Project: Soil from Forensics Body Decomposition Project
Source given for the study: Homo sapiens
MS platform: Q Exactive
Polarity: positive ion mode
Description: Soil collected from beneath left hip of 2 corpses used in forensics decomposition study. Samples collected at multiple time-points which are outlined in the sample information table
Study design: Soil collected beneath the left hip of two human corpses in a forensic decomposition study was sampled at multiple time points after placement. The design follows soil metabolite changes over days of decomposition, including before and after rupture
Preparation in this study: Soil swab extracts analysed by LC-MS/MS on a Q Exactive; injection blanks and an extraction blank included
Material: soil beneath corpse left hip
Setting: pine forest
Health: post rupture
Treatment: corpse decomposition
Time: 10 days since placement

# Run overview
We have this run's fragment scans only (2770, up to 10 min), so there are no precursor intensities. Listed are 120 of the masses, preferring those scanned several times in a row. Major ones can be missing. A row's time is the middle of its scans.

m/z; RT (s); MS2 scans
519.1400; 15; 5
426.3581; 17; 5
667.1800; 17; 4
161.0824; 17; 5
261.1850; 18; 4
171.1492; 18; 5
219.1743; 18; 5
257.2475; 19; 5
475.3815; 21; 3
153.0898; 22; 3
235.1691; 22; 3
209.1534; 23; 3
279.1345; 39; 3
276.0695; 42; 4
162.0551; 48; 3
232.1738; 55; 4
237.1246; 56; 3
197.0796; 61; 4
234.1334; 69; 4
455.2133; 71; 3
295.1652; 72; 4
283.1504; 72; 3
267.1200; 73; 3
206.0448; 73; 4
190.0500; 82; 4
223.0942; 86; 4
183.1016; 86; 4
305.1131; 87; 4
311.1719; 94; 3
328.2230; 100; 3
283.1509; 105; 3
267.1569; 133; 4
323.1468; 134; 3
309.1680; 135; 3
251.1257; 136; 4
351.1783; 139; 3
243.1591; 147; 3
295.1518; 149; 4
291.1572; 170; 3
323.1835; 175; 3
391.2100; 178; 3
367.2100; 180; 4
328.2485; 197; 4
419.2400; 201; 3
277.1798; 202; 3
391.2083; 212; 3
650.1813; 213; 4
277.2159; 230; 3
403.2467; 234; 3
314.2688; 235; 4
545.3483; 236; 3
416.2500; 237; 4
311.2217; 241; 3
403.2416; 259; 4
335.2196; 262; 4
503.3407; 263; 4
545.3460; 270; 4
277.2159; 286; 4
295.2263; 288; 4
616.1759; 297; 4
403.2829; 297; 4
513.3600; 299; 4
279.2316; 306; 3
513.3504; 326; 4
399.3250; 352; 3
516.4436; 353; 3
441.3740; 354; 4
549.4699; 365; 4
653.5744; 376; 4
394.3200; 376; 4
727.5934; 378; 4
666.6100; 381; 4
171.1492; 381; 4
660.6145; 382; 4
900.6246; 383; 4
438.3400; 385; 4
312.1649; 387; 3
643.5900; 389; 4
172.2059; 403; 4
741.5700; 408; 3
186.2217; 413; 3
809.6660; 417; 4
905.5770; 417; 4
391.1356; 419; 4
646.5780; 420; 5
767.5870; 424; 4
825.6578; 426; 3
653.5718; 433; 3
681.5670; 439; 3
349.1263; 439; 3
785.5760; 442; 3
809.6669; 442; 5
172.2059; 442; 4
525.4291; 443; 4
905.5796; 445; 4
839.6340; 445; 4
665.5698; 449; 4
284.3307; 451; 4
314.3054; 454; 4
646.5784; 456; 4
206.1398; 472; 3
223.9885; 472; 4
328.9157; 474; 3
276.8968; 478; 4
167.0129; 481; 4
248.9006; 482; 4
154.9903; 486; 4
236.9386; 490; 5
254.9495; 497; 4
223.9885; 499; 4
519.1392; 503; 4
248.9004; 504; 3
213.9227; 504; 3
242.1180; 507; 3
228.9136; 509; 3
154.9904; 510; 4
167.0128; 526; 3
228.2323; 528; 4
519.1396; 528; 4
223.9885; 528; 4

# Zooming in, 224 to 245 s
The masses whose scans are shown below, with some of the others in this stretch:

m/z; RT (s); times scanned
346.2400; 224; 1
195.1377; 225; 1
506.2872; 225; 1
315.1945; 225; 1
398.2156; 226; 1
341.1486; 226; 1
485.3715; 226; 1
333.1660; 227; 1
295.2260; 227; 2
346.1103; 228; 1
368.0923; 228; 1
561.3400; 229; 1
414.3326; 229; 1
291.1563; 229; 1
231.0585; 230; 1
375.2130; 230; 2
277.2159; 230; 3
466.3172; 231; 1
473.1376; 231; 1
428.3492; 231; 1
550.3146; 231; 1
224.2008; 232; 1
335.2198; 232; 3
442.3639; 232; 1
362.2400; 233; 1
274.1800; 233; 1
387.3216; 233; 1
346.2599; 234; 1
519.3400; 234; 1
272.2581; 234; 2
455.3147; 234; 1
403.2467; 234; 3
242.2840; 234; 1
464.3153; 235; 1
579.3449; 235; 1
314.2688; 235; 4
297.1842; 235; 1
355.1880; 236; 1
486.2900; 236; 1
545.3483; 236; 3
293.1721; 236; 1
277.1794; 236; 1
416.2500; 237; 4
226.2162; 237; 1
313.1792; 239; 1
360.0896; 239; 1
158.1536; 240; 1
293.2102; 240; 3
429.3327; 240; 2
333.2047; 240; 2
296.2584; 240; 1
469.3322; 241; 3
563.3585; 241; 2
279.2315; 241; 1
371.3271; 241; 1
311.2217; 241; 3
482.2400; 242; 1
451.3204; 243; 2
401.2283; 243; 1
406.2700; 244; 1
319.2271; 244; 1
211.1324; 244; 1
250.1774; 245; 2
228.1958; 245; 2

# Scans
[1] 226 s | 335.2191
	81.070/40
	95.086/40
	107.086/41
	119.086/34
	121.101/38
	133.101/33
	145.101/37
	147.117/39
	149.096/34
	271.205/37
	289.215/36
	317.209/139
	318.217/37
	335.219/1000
Losses from the precursor: H2O to 317.209, CH2O2 to 289.215, CH2O2 + H2O to 271.205. Small ions: 119.086 C9H11+, 107.086 C8H11+, 95.086 C7H11+, 81.070 C6H9+. Ranked ion formulas (unconfirmed): C18H32NaO4+, score 0.26. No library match.

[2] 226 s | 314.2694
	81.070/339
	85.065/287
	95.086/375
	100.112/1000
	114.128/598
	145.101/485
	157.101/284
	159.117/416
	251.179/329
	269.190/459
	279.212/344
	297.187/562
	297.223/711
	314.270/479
Ion formula C18H36NO3+; adduct and structure open. Estimated probability 0.98.
Peak formulas, by exact mass:
  81.070 C6H9+
  85.065 C5H9O+
  95.086 C7H11+
  100.112 C6H14N+
  114.128 C7H16N+
  157.101 C12H13+
  314.270 precursor

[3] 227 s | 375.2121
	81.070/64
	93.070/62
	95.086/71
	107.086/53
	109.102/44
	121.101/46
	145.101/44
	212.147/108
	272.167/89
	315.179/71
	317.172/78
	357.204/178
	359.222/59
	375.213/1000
Ion C20H32NaO5+, likely [M+Na]+ of C20H32O5; structure open. This scan alone may not settle the call. Estimated probability 0.70.
Structure candidates for C20H32O5 [M+Na]+, most likely first:
  Thromboxane A2, CCCCCC(O)C=CC1OC2CC(O2)C1CC=CCCCC(=O)O, p=13%
  none of these, p=87%
Peak formulas, by exact mass:
  81.070 C6H9+
  93.070 C7H9+
  95.086 C7H11+
  107.086 C8H11+
  109.102 C8H13+
  317.172 C17H26NaO4+
  357.204 C20H30NaO4+
  375.213 precursor

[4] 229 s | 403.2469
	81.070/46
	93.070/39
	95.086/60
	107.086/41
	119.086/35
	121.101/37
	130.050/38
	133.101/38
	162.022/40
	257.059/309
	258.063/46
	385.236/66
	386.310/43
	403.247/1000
Ion formula probably C22H36NaO5+.

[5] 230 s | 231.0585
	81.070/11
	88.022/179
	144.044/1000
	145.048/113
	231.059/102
[M+H]+ of C12H10N2OS; best candidate, uncertain: 3-(4,5-dihydro-1,3-thiazole-2-carbonyl)-1H-indole, O=C(C1=NCCS1)c1c[nH]c2ccccc12. Estimated probability 0.56. Class: Indoles and derivatives.
Structure candidates for C12H10N2OS [M+H]+, most likely first:
  3-(4,5-dihydro-1,3-thiazole-2-carbonyl)-1H-indole, O=C(C1=NCCS1)c1c[nH]c2ccccc12, p=56%
  none of these, p=44%
Peak formulas, by exact mass:
  88.022 C3H6NS+
  144.044 C9H6NO+
  231.059 precursor

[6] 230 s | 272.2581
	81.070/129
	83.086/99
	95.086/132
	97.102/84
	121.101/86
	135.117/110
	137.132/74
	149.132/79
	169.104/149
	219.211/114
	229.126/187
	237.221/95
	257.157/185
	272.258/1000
Ion formula probably C16H34NO2+. Estimated probability 0.67.
Peak formulas, by exact mass:
  81.070 C6H9+
  83.086 C6H11+
  95.086 C7H11+
  97.102 C7H13+
  137.132 C10H17+
  149.132 C11H17+
  219.211 C16H27+
  237.221 C16H29O+
  272.258 precursor

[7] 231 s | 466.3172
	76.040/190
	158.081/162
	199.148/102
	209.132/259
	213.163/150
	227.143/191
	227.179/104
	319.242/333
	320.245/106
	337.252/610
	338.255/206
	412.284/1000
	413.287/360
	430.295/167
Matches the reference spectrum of glycocholic acid. Formula C26H43NO6, ion [M+H]+, structure C(=O)(CCC(C)C1CCC2C3C(O)CC4CC(O)CCC4(C)C3CC(O)C12C)NCC(=O)O.
Peak formulas, by exact mass:
  76.040 C2H6NO2+
  158.081 C7H12NO3+ from *C(C)CCC(=O)NCC(=O)O
  199.148 C15H19+
  209.132 C16H17+
  213.163 C16H21+
  227.143 C16H19O+
  227.179 C17H23+
  319.242 C24H31+
  337.252 C24H33O+
  412.284 C26H38NO3+
  430.295 C26H40NO4+

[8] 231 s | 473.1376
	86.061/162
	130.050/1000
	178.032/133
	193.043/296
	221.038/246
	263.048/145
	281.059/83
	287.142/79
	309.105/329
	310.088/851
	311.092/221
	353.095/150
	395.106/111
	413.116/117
Losses from the precursor: C2H4O2 to 413.116. Small ions: 130.050 C5H8NO3+, 86.061 C4H8NO+. Ranked ion formulas (unconfirmed): C23H25N2O7S+, score 0.10. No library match.

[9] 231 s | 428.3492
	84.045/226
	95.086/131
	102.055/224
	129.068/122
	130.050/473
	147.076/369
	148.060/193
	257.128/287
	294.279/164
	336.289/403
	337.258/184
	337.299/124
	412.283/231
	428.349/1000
Ion formula probably C23H46N3O4+. Estimated probability 0.58.
Peak formulas, by exact mass:
  84.045 C4H6NO+
  95.086 C7H11+
  102.055 C4H8NO2+
  130.050 C5H8NO3+
  147.076 C5H11N2O3+
  148.060 C5H10NO4+
  294.279 C19H36NO+
  336.289 C21H38NO2+
  428.349 precursor

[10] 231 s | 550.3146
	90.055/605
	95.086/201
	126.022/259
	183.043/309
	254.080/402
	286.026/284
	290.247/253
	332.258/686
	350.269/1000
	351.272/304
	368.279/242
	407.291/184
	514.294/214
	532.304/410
Losses from the precursor: H2O to 532.304, 2 H2O to 514.294. Small ions: 95.086 C7H11+, 90.055 C3H8NO2+. No formula scored well. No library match.

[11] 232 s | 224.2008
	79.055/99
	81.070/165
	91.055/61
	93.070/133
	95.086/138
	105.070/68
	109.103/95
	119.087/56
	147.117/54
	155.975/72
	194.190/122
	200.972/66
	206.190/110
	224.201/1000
Ion formula C14H26NO+; adduct and structure open. Estimated probability 0.97.
Peak formulas, by exact mass:
  79.055 C6H7+
  81.070 C6H9+
  91.055 C7H7+
  93.070 C7H9+
  95.086 C7H11+
  105.070 C8H9+
  194.190 C13H24N+
  206.190 C14H24N+
  224.201 precursor

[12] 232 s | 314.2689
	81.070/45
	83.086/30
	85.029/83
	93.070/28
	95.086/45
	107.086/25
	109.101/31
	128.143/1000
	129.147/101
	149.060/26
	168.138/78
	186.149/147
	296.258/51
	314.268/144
Ion formula C18H36NO3+; adduct and structure open. Estimated probability 0.99.
Peak formulas, by exact mass:
  81.070 C6H9+
  85.029 C4H5O2+
  95.086 C7H11+
  128.143 C8H18N+
  168.138 C10H18NO+
  186.149 C10H20NO2+
  296.258 C18H34NO2+
  314.268 precursor

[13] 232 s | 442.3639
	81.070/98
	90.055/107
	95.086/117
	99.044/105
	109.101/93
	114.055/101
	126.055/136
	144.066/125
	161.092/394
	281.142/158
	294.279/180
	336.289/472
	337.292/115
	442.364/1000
Small ions: 161.092 C6H13N2O3+, 144.066 C6H10NO3+, 114.055 C5H8NO2+, 109.101 C8H13+, 95.086 C7H11+, 90.055 C3H8NO2+, 81.070 C6H9+. Ranked ion formulas (unconfirmed): C24H48N3O4+, score 0.19. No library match.

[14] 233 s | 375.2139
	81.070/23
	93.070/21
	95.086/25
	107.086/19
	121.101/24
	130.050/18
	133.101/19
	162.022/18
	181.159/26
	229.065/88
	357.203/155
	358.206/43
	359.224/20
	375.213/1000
Ion C20H32NaO5+, likely [M+Na]+ of C20H32O5; structure open. Estimated probability 0.77.
Structure candidates for C20H32O5 [M+Na]+, most likely first:
  Thromboxane A2, CCCCCC(O)C=CC1OC2CC(O2)C1CC=CCCCC(=O)O, p=18%
  none of these, p=82%
Peak formulas, by exact mass:
  81.070 C6H9+
  93.070 C7H9+
  95.086 C7H11+
  107.086 C8H11+
  181.159 C12H21O+
  357.203 C20H30NaO4+
  375.213 precursor

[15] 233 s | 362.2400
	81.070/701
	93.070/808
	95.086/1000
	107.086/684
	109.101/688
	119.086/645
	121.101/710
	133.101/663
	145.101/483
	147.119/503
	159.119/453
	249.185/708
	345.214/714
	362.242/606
Losses from the precursor: NH3 to 345.214. Small ions: 119.086 C9H11+, 109.101 C8H13+, 107.086 C8H11+, 95.086 C7H11+, 93.070 C7H9+, 81.070 C6H9+. Ranked ion formulas (unconfirmed): C18H33N3NaO3+, score 0.12. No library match.

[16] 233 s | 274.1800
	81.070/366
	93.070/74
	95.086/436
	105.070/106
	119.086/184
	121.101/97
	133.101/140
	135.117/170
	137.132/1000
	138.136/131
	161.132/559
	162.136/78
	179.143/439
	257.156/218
Ion formula C17H24NO2+; adduct and structure open. Estimated probability 0.98.
Peak formulas, by exact mass:
  81.070 C6H9+
  93.070 C7H9+
  95.086 C7H11+
  105.070 C8H9+
  119.086 C9H11+
  137.132 C10H17+
  161.132 C12H17+
  179.143 C12H19O+

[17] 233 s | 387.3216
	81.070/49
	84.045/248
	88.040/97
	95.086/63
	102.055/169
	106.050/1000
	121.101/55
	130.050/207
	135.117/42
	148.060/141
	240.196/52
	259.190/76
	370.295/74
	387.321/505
Ion formula probably C21H43N2O4+. Estimated probability 0.86.
Peak formulas, by exact mass:
  81.070 C6H9+
  84.045 C4H6NO+
  88.040 C3H6NO2+
  95.086 C7H11+
  102.055 C4H8NO2+
  106.050 C3H8NO3+
  130.050 C5H8NO3+
  148.060 C5H10NO4+
  240.196 C14H26NO2+
  259.190 C14H27O4+
  370.295 C21H40NO4+
  387.321 precursor

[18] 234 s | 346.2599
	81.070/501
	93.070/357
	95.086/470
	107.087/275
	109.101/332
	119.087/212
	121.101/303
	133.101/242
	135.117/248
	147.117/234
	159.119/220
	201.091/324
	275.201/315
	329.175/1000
Ion formula C18H36NO5+; adduct and structure open. This scan alone may not settle the call. Estimated probability 0.91.
Peak formulas, by exact mass:
  81.070 C6H9+
  93.070 C7H9+
  95.086 C7H11+
  109.101 C8H13+
  275.201 C18H27O2+

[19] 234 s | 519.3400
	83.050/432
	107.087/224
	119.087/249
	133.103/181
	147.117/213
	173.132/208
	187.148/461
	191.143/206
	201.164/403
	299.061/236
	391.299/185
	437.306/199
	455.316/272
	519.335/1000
Small ions: 173.132 C13H17+, 83.050 C5H7O+. No formula scored well. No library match.

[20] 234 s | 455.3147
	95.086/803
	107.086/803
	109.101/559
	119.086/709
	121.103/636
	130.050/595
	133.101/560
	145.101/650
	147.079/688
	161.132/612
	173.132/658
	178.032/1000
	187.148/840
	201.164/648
Ion formula C29H43O4+; adduct and structure open. Estimated probability 1.00.
Peak formulas, by exact mass:
  95.086 C7H11+
  107.086 C8H11+
  109.101 C8H13+
  119.086 C9H11+
  161.132 C12H17+
  173.132 C13H17+
  187.148 C14H19+
  201.164 C15H21+

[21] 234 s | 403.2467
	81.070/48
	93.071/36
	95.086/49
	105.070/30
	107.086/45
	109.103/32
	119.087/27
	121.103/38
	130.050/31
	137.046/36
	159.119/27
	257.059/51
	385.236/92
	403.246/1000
Losses from the precursor: H2O to 385.236. Small ions: 130.050 C5H8NO3+, 107.086 C8H11+, 105.070 C8H9+, 95.086 C7H11+, 81.070 C6H9+. No formula scored well. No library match.

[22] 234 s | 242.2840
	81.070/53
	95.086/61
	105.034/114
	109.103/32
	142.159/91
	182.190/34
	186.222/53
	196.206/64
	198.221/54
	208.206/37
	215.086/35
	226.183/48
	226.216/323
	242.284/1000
Ion formula probably C16H36N+.

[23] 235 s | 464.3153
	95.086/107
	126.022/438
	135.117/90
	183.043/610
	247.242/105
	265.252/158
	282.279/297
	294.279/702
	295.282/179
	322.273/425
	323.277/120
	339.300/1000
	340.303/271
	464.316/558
Small ions: 95.086 C7H11+. No formula scored well. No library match.

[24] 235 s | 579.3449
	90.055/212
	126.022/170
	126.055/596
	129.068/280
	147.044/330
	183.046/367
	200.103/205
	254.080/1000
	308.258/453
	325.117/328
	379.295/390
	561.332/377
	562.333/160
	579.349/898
Small ions: 90.055 C3H8NO2+. No formula scored well. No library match.

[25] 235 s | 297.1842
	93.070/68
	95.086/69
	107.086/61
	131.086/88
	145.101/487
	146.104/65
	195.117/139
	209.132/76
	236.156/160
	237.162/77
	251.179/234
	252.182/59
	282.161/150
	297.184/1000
Ion formula C20H25O2+; adduct and structure open. Estimated probability 1.00.
Peak formulas, by exact mass:
  93.070 C7H9+
  95.086 C7H11+
  107.086 C8H11+
  131.086 C10H11+
  195.117 C15H15+
  209.132 C16H17+
  236.156 C18H20+•
  251.179 C19H23+
  282.161 C19H22O2+•
  297.184 precursor

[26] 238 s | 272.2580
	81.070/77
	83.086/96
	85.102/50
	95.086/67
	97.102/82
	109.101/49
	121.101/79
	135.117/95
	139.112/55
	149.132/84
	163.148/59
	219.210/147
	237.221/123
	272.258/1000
Ion formula C16H34NO2+; adduct and structure open. Estimated probability 1.00.
Peak formulas, by exact mass:
  81.070 C6H9+
  83.086 C6H11+
  85.102 C6H13+
  95.086 C7H11+
  97.102 C7H13+
  109.101 C8H13+
  139.112 C9H15O+
  149.132 C11H17+
  219.210 C16H27+
  237.221 C16H29O+
  272.258 precursor

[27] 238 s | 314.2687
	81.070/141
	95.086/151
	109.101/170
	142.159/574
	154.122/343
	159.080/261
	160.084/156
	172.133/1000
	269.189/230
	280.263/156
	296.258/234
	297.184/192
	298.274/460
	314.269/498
Ion formula C18H36NO3+; adduct and structure open. Estimated probability 0.99.
Peak formulas, by exact mass:
  81.070 C6H9+
  95.086 C7H11+
  109.101 C8H13+
  142.159 C9H20N+
  154.122 C9H16NO+
  172.133 C9H18NO2+
  296.258 C18H34NO2+
  314.269 precursor

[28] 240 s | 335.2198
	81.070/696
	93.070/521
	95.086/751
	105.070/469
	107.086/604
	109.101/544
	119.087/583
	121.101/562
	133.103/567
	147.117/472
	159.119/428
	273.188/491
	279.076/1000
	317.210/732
Ion formula probably C20H31O4+. This scan alone may not settle the call. Estimated probability 0.89.
Peak formulas, by exact mass:
  81.070 C6H9+
  93.070 C7H9+
  95.086 C7H11+
  105.070 C8H9+
  107.086 C8H11+
  109.101 C8H13+
  317.210 C20H29O3+

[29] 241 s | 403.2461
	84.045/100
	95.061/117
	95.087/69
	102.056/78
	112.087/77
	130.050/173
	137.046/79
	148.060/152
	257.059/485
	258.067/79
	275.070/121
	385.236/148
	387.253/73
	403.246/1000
Losses from the precursor: H2O to 385.236. Small ions: 130.050 C5H8NO3+, 95.061 C5H7N2+, 84.045 C4H6NO+. Often a marker: 84.045 (glutamate or glutamine fragment); isomers are possible. No formula scored well. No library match.

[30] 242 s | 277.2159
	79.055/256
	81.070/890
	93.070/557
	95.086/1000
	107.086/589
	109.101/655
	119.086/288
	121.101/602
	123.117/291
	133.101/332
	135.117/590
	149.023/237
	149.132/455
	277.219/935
Ion formula C18H29O2+; adduct and structure open. Estimated probability 1.00.
Peak formulas, by exact mass:
  79.055 C6H7+
  81.070 C6H9+
  93.070 C7H9+
  95.086 C7H11+
  107.086 C8H11+
  109.101 C8H13+
  119.086 C9H11+
  123.117 C9H15+
  149.132 C11H17+
  277.219 precursor

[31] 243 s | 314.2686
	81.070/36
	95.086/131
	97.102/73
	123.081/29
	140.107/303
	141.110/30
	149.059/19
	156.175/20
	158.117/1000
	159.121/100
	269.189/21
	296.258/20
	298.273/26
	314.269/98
Ion formula C18H36NO3+; adduct and structure open. Estimated probability 1.00.
Peak formulas, by exact mass:
  95.086 C7H11+
  97.102 C7H13+
  140.107 C8H14NO+
  158.117 C8H16NO2+
  314.269 precursor

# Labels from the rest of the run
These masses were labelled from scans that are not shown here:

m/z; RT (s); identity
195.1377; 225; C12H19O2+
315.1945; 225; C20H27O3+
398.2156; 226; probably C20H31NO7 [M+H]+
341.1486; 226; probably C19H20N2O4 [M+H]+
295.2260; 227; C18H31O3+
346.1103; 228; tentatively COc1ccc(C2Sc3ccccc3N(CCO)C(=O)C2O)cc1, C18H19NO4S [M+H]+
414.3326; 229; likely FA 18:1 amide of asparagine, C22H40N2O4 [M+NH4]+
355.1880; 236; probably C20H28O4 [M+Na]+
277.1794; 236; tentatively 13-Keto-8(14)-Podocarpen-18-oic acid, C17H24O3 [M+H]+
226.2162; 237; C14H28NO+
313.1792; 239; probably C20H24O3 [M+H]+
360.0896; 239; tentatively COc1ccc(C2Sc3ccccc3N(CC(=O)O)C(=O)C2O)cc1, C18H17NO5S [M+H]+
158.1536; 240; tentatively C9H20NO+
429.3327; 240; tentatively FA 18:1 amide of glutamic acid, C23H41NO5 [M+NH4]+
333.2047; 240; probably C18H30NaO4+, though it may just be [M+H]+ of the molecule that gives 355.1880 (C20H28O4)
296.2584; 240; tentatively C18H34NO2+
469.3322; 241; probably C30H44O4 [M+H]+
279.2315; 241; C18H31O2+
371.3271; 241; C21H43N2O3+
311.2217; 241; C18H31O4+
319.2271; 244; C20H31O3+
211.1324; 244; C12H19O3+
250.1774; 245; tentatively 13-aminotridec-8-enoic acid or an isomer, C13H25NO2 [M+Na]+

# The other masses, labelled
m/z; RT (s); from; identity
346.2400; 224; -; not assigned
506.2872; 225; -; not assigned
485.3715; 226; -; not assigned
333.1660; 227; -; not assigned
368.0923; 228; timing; probably [M+Na]+ of the molecule that gives 346.1103 (tentatively COc1ccc(C2Sc3ccccc3N(CCO)C(=O)C2O)cc1)
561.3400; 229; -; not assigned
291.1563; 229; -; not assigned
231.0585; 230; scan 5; tentatively 3-(4,5-dihydro-1,3-thiazole-2-carbonyl)-1H-indole, C12H10N2OS [M+H]+
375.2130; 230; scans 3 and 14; probably C20H32O5 [M+Na]+
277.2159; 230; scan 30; C18H29O2+
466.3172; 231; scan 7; putatively glycocholic acid, C26H43NO6 [M+H]+
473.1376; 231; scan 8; not assigned
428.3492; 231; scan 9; tentatively C23H46N3O4+
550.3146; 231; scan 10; not assigned
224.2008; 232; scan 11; C14H26NO+
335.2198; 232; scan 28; tentatively C20H31O4+
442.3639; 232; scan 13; not assigned
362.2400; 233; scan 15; not assigned
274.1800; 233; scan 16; C17H24NO2+
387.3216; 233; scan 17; tentatively C21H43N2O4+
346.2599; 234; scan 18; probably C18H36NO5+
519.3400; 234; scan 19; not assigned
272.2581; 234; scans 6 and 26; tentatively C16H34NO2+
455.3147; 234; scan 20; C29H43O4+
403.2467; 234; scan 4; tentatively C22H36NaO5+
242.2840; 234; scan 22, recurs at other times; tentatively C16H36N+ (perhaps background, or a peak's tail)
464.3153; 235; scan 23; not assigned
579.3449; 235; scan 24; not assigned
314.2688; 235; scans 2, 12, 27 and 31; C18H36NO3+
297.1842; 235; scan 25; C20H25O2+
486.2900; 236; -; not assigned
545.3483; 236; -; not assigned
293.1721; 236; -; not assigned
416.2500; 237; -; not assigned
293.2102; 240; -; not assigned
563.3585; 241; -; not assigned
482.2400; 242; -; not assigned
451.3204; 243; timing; probably [M+H-H2O]+ of the molecule that gives 469.3322 (C30H44O4)
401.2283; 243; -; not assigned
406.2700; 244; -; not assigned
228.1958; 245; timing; probably [M+H]+ of the molecule that gives 250.1774 (tentatively 13-aminotridec-8-enoic acid or an isomer)

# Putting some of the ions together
- At 228 s, 2 masses probably come from one molecule, tentatively COc1ccc(C2Sc3ccccc3N(CCO)C(=O)C2O)cc1 (C18H19NO4S): 346.1103 [M+H]+ and 368.0923 [M+Na]+.
- At 241 s, 2 masses probably come from one molecule, C30H44O4: 469.3322 [M+H]+ and 451.3204 [M+H-H2O]+.
- At 245 s, 2 masses probably come from one molecule, tentatively 13-aminotridec-8-enoic acid or an isomer (C13H25NO2): 250.1774 [M+Na]+ and 228.1958 [M+H]+.